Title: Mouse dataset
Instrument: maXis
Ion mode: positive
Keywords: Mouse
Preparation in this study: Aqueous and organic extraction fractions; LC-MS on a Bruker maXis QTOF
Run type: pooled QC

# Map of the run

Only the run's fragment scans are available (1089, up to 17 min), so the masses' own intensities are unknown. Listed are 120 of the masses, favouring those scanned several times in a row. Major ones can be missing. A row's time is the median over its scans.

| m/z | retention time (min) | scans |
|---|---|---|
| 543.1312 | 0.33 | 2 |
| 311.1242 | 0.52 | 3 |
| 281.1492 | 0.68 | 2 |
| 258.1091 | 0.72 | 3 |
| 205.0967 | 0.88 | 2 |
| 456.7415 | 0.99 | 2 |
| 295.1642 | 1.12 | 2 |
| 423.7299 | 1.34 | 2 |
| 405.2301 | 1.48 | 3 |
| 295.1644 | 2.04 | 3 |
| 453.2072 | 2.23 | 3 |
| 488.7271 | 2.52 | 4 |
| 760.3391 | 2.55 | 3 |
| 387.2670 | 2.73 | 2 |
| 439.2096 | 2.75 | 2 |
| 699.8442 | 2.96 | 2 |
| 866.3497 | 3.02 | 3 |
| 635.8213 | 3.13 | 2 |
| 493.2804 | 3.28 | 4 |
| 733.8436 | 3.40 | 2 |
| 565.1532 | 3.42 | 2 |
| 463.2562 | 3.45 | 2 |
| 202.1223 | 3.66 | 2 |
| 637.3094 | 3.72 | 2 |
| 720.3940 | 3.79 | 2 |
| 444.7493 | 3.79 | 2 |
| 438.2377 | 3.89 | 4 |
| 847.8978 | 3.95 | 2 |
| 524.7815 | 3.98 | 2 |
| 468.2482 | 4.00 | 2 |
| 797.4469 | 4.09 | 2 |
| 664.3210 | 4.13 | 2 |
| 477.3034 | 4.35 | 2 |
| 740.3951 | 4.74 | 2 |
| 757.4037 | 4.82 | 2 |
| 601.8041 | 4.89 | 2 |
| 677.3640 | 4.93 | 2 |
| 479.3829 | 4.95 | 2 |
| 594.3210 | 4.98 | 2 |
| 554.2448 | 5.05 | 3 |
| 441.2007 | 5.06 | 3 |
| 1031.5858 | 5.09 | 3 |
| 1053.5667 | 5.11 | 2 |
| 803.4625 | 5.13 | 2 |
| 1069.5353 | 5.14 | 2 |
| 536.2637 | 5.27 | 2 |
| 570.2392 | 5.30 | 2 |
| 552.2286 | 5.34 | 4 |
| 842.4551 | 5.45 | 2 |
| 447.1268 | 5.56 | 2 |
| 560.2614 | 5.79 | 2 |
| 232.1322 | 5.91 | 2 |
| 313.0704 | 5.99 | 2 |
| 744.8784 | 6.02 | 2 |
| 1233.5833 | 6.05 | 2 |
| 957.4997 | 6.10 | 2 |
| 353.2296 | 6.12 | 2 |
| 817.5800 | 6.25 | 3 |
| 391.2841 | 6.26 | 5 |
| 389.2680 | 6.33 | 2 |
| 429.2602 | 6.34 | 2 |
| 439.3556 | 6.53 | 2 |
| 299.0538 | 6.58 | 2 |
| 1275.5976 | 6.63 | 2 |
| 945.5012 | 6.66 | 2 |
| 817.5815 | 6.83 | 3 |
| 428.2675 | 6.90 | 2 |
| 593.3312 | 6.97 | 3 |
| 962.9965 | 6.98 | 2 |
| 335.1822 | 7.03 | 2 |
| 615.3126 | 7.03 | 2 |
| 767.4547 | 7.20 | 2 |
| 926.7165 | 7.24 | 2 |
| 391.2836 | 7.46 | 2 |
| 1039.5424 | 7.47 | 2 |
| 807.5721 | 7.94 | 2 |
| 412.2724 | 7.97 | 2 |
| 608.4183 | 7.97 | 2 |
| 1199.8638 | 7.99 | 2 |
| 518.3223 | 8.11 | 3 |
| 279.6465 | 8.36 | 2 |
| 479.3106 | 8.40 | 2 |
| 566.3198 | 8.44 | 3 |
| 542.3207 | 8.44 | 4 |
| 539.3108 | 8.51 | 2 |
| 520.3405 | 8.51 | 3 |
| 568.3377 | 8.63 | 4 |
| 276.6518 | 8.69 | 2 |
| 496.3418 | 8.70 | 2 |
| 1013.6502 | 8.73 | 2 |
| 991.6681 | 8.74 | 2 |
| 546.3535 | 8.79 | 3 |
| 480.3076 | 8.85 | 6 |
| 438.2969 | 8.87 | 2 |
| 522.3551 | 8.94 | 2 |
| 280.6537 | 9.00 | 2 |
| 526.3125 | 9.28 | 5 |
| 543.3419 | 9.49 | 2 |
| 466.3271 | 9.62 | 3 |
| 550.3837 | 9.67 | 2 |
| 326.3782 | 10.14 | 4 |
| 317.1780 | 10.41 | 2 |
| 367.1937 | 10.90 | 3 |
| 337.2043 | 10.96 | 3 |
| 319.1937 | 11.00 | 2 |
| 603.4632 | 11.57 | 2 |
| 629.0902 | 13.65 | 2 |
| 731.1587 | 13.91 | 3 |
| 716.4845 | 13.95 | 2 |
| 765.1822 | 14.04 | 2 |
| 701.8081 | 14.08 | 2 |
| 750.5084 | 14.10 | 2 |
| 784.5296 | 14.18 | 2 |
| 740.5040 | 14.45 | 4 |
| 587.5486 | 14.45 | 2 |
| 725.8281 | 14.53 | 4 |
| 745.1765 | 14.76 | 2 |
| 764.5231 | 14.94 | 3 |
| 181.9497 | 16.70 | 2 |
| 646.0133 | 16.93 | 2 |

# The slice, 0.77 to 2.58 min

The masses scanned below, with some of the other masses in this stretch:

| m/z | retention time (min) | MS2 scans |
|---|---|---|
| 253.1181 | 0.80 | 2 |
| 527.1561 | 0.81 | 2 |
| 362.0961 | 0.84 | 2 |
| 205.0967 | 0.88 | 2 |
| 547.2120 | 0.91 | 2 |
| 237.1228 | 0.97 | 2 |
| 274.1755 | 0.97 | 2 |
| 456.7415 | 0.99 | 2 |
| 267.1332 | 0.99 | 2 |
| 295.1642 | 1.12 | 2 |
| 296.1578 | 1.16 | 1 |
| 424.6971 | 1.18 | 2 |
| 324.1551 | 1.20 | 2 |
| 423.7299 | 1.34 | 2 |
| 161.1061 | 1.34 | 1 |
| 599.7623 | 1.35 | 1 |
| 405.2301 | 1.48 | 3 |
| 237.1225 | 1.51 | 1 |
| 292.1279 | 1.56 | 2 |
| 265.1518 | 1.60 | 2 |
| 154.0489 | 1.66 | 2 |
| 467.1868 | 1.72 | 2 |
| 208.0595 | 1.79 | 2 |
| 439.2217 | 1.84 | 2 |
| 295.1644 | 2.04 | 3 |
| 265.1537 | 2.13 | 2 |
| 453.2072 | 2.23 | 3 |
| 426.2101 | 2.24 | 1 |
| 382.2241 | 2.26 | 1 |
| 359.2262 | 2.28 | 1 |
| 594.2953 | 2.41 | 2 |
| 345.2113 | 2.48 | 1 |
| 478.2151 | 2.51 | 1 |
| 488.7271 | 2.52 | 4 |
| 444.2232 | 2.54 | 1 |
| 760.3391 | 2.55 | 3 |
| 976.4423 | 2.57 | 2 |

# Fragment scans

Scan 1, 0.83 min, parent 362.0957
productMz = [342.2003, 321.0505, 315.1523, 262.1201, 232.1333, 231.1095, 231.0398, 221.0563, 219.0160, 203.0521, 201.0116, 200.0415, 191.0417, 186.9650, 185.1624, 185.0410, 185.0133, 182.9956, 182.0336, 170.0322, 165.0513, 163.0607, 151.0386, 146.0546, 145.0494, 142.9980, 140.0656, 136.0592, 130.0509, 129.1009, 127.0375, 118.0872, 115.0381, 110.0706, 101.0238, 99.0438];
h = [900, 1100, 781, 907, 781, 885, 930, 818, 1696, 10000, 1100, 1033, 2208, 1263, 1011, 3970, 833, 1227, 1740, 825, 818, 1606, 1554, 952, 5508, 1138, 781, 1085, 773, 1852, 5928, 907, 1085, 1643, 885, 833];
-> Precursor loses C6H10O5 to 200.0415, C6H12O6 to 182.0336. Low-mass fragments fit 115.0381 C5H7O3+, 101.0238 C4H5O3+.

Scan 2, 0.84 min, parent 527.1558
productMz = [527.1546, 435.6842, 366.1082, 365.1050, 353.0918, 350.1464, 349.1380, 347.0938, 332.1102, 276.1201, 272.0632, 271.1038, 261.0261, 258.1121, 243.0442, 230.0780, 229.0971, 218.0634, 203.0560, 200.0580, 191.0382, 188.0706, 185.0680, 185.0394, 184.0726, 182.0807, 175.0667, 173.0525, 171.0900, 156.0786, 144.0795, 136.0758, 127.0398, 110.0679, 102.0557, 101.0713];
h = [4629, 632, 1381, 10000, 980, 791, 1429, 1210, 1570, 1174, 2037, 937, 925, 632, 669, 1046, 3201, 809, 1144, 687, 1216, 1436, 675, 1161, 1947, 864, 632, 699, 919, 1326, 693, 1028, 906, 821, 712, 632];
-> The ion is C18H32NaO16+. Class: Organooxygen compounds.
Assigned peaks:
527.1546 = C18H32NaO16+ precursor
353.0918 = C9H21O14+
347.0938 = C12H20NaO10+
230.0780 = C10H14O6+•

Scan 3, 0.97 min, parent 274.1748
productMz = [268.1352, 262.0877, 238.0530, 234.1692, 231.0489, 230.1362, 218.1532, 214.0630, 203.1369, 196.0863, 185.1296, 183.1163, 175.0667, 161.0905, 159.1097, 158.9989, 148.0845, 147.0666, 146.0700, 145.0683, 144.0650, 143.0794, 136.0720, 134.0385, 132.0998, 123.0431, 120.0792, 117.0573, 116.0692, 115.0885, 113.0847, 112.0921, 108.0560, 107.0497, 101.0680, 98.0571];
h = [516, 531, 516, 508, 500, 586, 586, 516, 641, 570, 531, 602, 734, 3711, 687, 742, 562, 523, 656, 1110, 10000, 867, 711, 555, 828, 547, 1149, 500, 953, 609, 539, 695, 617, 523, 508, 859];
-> Ranked ion formulas (unconfirmed): C12H24N3O4+ 0.10. Low-mass fragments fit 161.0905 C6H13N2O3+, 144.0650 C6H10NO3+, 116.0692 C5H10NO2+.

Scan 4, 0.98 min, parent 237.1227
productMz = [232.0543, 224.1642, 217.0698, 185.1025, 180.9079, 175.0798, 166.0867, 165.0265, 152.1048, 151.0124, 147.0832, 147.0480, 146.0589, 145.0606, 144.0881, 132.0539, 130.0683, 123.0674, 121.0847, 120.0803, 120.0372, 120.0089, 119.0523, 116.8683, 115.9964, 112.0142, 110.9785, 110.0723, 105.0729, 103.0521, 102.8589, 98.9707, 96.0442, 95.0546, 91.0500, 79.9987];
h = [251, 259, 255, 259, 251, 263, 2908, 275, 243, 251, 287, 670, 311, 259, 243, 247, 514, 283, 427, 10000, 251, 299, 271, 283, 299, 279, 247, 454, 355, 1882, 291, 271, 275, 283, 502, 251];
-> Likely formula C12H16N2O3 ([M+H]+, ion C12H17N2O3+). Class: Carboxylic acids and derivatives.
Ranked candidates for C12H16N2O3 [M+H]+:
beta-Ala-Phe, NCCC(=O)NC(Cc1ccccc1)C(=O)O (0.40)
Ala-phe, CC(N)C(=O)NC(Cc1ccccc1)C(=O)O (0.08)
something else (0.52)
Assigned peaks:
120.0803 = C8H10N+
91.0500 = C2H7N2O2+

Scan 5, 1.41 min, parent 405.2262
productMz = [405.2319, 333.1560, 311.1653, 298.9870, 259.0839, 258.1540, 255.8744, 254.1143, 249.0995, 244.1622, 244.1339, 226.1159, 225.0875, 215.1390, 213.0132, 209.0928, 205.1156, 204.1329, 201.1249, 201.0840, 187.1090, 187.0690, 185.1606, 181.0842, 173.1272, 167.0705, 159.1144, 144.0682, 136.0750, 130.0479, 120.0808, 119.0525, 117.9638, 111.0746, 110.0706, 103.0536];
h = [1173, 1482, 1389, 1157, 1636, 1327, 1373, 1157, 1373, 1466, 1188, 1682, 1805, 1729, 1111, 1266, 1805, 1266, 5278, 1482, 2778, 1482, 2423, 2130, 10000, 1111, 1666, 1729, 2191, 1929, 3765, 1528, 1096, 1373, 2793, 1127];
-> Low-mass fragments fit 120.0808 C8H10N+, 103.0536 C8H7+. Possible markers: 120.0808 (phenylalanine immonium).

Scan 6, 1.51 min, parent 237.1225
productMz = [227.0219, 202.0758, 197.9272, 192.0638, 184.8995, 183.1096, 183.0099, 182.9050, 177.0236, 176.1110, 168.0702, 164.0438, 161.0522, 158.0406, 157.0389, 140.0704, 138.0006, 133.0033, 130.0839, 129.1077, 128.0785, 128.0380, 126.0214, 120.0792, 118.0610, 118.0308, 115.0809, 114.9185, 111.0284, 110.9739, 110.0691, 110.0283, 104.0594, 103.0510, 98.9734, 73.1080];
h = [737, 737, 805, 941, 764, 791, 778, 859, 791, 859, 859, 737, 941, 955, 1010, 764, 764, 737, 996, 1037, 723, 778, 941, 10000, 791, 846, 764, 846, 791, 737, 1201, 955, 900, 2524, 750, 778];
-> Likely formula C12H16N2O3 ([M+H]+, ion C12H17N2O3+).
Assigned peaks:
192.0638 = C10H10NO3+ (loss of C2H7N)
157.0389 = C9H5N2O+
140.0704 = C7H10NO2+ (loss of C5H7NO)
120.0792 = C8H10N+

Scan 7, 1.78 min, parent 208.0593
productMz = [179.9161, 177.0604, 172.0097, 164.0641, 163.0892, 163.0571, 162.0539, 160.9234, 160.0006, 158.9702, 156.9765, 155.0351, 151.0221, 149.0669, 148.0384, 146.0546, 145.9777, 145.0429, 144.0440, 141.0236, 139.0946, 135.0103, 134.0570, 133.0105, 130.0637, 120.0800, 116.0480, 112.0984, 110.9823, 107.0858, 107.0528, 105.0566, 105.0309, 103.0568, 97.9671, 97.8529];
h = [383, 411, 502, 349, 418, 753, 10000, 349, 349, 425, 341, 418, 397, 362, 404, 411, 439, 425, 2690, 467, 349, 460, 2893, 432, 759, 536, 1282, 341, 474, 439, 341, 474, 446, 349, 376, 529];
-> Likely formula C10H9NO4 ([M+H]+, ion C10H10NO4+).
Ranked candidates for C10H9NO4 [M+H]+:
2-(7-hydroxy-2-oxo-1,3-dihydroindol-3-yl)acetic acid, O=C(O)CC1C(=O)Nc2c(O)cccc21 (0.14)
2-(6-hydroxy-2-oxo-1,3-dihydroindol-3-yl)acetic acid, O=C(O)CC1C(=O)Nc2cc(O)ccc21 (0.05)
2-(5-hydroxy-2-oxo-1,3-dihydroindol-3-yl)acetic acid, O=C(O)CC1C(=O)Nc2ccc(O)cc21 (in silico) (0.03)
something else (0.78)
Assigned peaks:
162.0539 = C9H8NO2+ (loss of CH2O2)
148.0384 = C8H6NO2+ (loss of C2H4O2)
144.0440 = C9H6NO+ (loss of CH2O2 + H2O)
130.0637 = C9H8N+ (loss of CH2O4)
120.0800 = C8H10N+ (loss of C2O4)
116.0480 = C8H6N+ (loss of C2H4O4)

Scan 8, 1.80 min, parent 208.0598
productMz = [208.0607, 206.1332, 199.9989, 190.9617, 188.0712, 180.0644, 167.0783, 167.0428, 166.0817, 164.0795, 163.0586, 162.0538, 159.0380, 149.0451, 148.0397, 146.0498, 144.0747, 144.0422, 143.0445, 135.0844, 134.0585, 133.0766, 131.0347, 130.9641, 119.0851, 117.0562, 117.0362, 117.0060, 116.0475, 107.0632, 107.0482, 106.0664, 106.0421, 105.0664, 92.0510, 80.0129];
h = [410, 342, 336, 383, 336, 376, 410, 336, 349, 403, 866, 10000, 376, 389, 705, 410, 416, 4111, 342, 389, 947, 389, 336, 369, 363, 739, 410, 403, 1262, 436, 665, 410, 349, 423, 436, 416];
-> The ion is C10H10NO4+. This scan alone may not settle the call.
Assigned peaks:
208.0607 = C10H10NO4+ precursor
162.0538 = C9H8NO2+ (loss of CH2O2)
134.0585 = C8H8NO+ (loss of C2H2O3)
107.0482 = C7H7O+
80.0129 = C4H2NO+

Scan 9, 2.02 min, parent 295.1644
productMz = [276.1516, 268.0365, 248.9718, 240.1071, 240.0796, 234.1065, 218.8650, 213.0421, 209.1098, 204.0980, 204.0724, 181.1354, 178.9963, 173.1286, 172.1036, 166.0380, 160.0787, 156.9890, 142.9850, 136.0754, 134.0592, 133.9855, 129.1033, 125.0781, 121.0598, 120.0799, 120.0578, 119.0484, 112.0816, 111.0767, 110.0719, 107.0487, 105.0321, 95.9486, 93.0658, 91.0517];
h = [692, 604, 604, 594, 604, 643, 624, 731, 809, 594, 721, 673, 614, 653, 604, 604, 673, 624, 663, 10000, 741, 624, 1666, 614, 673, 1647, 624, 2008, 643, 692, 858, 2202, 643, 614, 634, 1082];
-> Likely formula C15H22N2O4 ([M+H]+, ion C15H23N2O4+). Class: Carboxylic acids and derivatives.
Assigned peaks:
173.1286 = C8H17N2O2+
136.0754 = C8H10NO+
134.0592 = C8H8NO+
121.0598 = C3H9N2O3+
120.0799 = C8H10N+
119.0484 = C8H7O+
107.0487 = C7H7O+
105.0321 = C7H5O+
93.0658 = C2H9N2O2+

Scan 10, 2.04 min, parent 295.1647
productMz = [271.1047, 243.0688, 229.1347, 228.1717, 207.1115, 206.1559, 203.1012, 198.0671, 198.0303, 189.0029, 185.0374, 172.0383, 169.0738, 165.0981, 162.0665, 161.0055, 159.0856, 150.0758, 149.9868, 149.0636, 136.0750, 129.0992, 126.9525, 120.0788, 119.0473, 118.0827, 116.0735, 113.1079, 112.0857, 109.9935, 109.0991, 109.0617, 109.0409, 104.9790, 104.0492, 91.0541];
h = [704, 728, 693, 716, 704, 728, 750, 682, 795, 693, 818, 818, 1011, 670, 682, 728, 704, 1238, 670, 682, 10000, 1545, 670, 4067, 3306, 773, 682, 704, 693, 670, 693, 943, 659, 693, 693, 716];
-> Likely formula C15H22N2O4 ([M+H]+, ion C15H23N2O4+). Class: Carboxylic acids and derivatives. This scan alone may not settle the call.
Assigned peaks:
207.1115 = C11H15N2O2+ (loss of C4H8O2)
203.1012 = C8H15N2O4+ (loss of C7H8)
150.0758 = C5H12NO4+
136.0750 = C8H10NO+
104.0492 = C7H6N+
91.0541 = C7H7+

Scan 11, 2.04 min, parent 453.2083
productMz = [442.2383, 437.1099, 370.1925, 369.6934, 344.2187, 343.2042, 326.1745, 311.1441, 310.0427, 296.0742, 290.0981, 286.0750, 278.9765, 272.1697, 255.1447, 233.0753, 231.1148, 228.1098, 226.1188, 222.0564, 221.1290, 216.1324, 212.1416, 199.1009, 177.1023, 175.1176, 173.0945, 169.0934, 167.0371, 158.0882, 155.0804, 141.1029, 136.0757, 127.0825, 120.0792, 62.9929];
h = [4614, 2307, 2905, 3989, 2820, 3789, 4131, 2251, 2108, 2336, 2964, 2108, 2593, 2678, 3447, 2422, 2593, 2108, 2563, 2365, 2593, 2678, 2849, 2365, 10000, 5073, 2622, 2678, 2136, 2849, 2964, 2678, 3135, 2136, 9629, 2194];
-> Low-mass fragments fit 136.0757 C8H10NO+. Possible markers: 136.0757 (tyrosine immonium).

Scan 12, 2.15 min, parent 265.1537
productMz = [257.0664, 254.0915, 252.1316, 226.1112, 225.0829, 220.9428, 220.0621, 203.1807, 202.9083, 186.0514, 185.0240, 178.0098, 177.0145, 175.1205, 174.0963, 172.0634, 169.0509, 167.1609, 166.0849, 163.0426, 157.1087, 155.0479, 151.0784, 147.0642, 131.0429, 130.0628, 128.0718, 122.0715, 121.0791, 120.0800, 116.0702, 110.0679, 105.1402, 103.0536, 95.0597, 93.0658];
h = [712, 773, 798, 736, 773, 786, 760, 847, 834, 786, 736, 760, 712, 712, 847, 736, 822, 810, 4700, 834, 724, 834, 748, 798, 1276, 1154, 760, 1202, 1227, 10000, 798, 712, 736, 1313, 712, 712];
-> Likely formula C14H20N2O3 ([M+H]+, ion C14H21N2O3+). Class: Carboxylic acids and derivatives.
Ranked candidates:
2-(5-aminopentanoylamino)-3-phenylpropanoic acid, NCCCCC(=O)NC(Cc1ccccc1)C(=O)O as [M+H]+ (0.09)
2-(butan-2-ylcarbamoylamino)-3-phenylpropanoic acid, CCC(C)NC(=O)NC(Cc1ccccc1)C(=O)O as [M+H]+ (0.04)
2-(pent-4-enoylamino)-3-phenylpropanoic acid, C=CCCC(=O)NC(Cc1ccccc1)C(=O)O as [M+NH4]+ (0.04)
something else (0.83)
Assigned peaks:
166.0849 = C9H12NO2+ (loss of C5H9NO)
155.0479 = C11H7O+
122.0715 = C8H10O+•
120.0800 = C8H10N+
116.0702 = C5H10NO2+
103.0536 = C8H7+
95.0597 = C5H7N2+
93.0658 = C2H9N2O2+

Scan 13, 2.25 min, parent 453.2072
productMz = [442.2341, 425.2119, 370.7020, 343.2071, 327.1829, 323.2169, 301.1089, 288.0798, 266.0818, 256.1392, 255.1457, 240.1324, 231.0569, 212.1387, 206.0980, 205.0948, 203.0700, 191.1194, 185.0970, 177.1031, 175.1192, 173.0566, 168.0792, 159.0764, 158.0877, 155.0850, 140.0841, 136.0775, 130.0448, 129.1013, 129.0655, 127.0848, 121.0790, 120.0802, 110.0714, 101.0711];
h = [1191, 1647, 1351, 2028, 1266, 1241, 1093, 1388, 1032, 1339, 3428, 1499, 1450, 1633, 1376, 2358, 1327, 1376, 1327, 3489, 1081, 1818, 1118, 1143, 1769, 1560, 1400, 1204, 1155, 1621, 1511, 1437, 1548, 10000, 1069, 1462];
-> Precursor loses CO to 425.2119. Low-mass fragments fit 155.0850 C12H11+, 120.0802 C8H10N+, 101.0711 C4H9N2O+. Possible markers: 120.0802 (phenylalanine immonium).

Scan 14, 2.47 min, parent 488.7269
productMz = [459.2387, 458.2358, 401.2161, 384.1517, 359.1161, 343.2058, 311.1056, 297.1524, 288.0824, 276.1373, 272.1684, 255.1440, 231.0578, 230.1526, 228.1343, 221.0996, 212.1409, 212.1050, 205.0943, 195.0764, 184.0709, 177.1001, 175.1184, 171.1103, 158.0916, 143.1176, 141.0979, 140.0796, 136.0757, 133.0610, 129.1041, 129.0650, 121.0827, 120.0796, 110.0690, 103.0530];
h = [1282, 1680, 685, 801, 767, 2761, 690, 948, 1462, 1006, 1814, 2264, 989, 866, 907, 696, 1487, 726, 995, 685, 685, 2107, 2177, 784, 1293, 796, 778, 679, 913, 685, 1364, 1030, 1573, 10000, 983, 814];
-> Low-mass fragments fit 143.1176 C7H15N2O+, 136.0757 C8H10NO+, 129.0650 C5H9N2O2+, 120.0796 C8H10N+, 103.0530 C8H7+. Possible markers: 120.0796 (phenylalanine immonium).

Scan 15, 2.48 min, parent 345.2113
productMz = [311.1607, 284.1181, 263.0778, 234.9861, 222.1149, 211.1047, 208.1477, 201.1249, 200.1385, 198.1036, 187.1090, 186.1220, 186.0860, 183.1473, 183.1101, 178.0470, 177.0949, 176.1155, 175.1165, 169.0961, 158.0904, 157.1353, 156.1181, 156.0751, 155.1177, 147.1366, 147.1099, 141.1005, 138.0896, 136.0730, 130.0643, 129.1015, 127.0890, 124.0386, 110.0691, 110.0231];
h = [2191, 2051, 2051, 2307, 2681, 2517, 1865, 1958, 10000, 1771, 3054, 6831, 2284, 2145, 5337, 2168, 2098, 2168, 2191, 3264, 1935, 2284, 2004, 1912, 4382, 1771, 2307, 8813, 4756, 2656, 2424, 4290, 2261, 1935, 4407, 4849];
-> Low-mass fragments fit 155.1177 C8H15N2O+, 147.1366 C8H19O2+, 130.0643 C9H8N+, 110.0231 C5H4NO2+. Possible markers: 130.0643 (indole methylene).

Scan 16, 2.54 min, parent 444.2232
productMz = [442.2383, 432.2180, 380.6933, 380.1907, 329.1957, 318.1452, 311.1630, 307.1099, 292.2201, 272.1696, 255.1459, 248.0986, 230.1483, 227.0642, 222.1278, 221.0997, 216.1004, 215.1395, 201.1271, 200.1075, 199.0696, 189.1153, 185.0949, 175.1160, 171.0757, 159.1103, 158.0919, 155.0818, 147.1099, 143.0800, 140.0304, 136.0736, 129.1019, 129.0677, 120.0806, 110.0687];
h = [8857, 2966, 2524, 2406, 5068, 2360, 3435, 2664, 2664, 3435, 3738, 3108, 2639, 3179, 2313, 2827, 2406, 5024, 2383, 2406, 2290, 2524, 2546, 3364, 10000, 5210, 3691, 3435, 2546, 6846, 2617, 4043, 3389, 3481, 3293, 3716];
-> Low-mass fragments fit 120.0806 C8H10N+. Possible markers: 120.0806 (phenylalanine immonium).

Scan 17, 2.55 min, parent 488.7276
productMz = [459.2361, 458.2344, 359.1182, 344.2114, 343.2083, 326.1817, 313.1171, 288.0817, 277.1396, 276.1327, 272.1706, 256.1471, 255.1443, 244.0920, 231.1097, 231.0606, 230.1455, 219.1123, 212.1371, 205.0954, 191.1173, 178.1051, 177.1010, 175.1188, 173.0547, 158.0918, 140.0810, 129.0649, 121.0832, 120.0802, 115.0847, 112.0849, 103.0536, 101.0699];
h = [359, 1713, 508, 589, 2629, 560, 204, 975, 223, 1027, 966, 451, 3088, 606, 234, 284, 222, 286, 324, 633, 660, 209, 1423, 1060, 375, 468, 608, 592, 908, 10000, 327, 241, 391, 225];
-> Low-mass fragments fit 129.0649 C5H9N2O2+, 120.0802 C8H10N+. Possible markers: 120.0802 (phenylalanine immonium).

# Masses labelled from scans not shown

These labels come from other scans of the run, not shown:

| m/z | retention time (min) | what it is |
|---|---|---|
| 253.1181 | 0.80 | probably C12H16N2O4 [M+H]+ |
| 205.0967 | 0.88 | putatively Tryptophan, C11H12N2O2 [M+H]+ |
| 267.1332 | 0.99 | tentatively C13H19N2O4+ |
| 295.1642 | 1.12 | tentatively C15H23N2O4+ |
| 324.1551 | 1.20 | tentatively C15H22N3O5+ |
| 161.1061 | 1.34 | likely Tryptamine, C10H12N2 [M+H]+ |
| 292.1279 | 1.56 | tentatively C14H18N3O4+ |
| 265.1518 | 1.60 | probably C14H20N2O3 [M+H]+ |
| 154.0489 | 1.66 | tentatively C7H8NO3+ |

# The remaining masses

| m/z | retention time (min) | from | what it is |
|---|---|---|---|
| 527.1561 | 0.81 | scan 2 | C18H32NaO16+ |
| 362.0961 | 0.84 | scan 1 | unassigned |
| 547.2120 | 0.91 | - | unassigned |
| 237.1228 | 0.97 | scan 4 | probably C12H16N2O3 [M+H]+ |
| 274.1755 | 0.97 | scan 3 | unassigned |
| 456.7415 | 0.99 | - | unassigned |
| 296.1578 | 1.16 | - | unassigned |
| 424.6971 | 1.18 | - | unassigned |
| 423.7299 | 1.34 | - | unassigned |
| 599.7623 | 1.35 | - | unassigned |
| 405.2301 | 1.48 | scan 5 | unassigned |
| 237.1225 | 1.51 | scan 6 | probably C12H16N2O3 [M+H]+ |
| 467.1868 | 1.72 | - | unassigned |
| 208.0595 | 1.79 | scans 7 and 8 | probably C10H9NO4 [M+H]+ |
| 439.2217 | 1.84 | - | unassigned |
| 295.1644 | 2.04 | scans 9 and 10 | probably C15H22N2O4 [M+H]+ |
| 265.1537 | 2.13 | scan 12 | probably C14H20N2O3 [M+H]+ |
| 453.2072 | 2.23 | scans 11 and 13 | unassigned |
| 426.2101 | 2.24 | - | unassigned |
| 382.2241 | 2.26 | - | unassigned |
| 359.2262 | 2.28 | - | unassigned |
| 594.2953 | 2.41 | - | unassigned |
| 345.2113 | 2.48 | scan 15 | unassigned |
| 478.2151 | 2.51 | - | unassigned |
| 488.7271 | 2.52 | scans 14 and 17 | unassigned |
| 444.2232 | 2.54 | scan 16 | unassigned |
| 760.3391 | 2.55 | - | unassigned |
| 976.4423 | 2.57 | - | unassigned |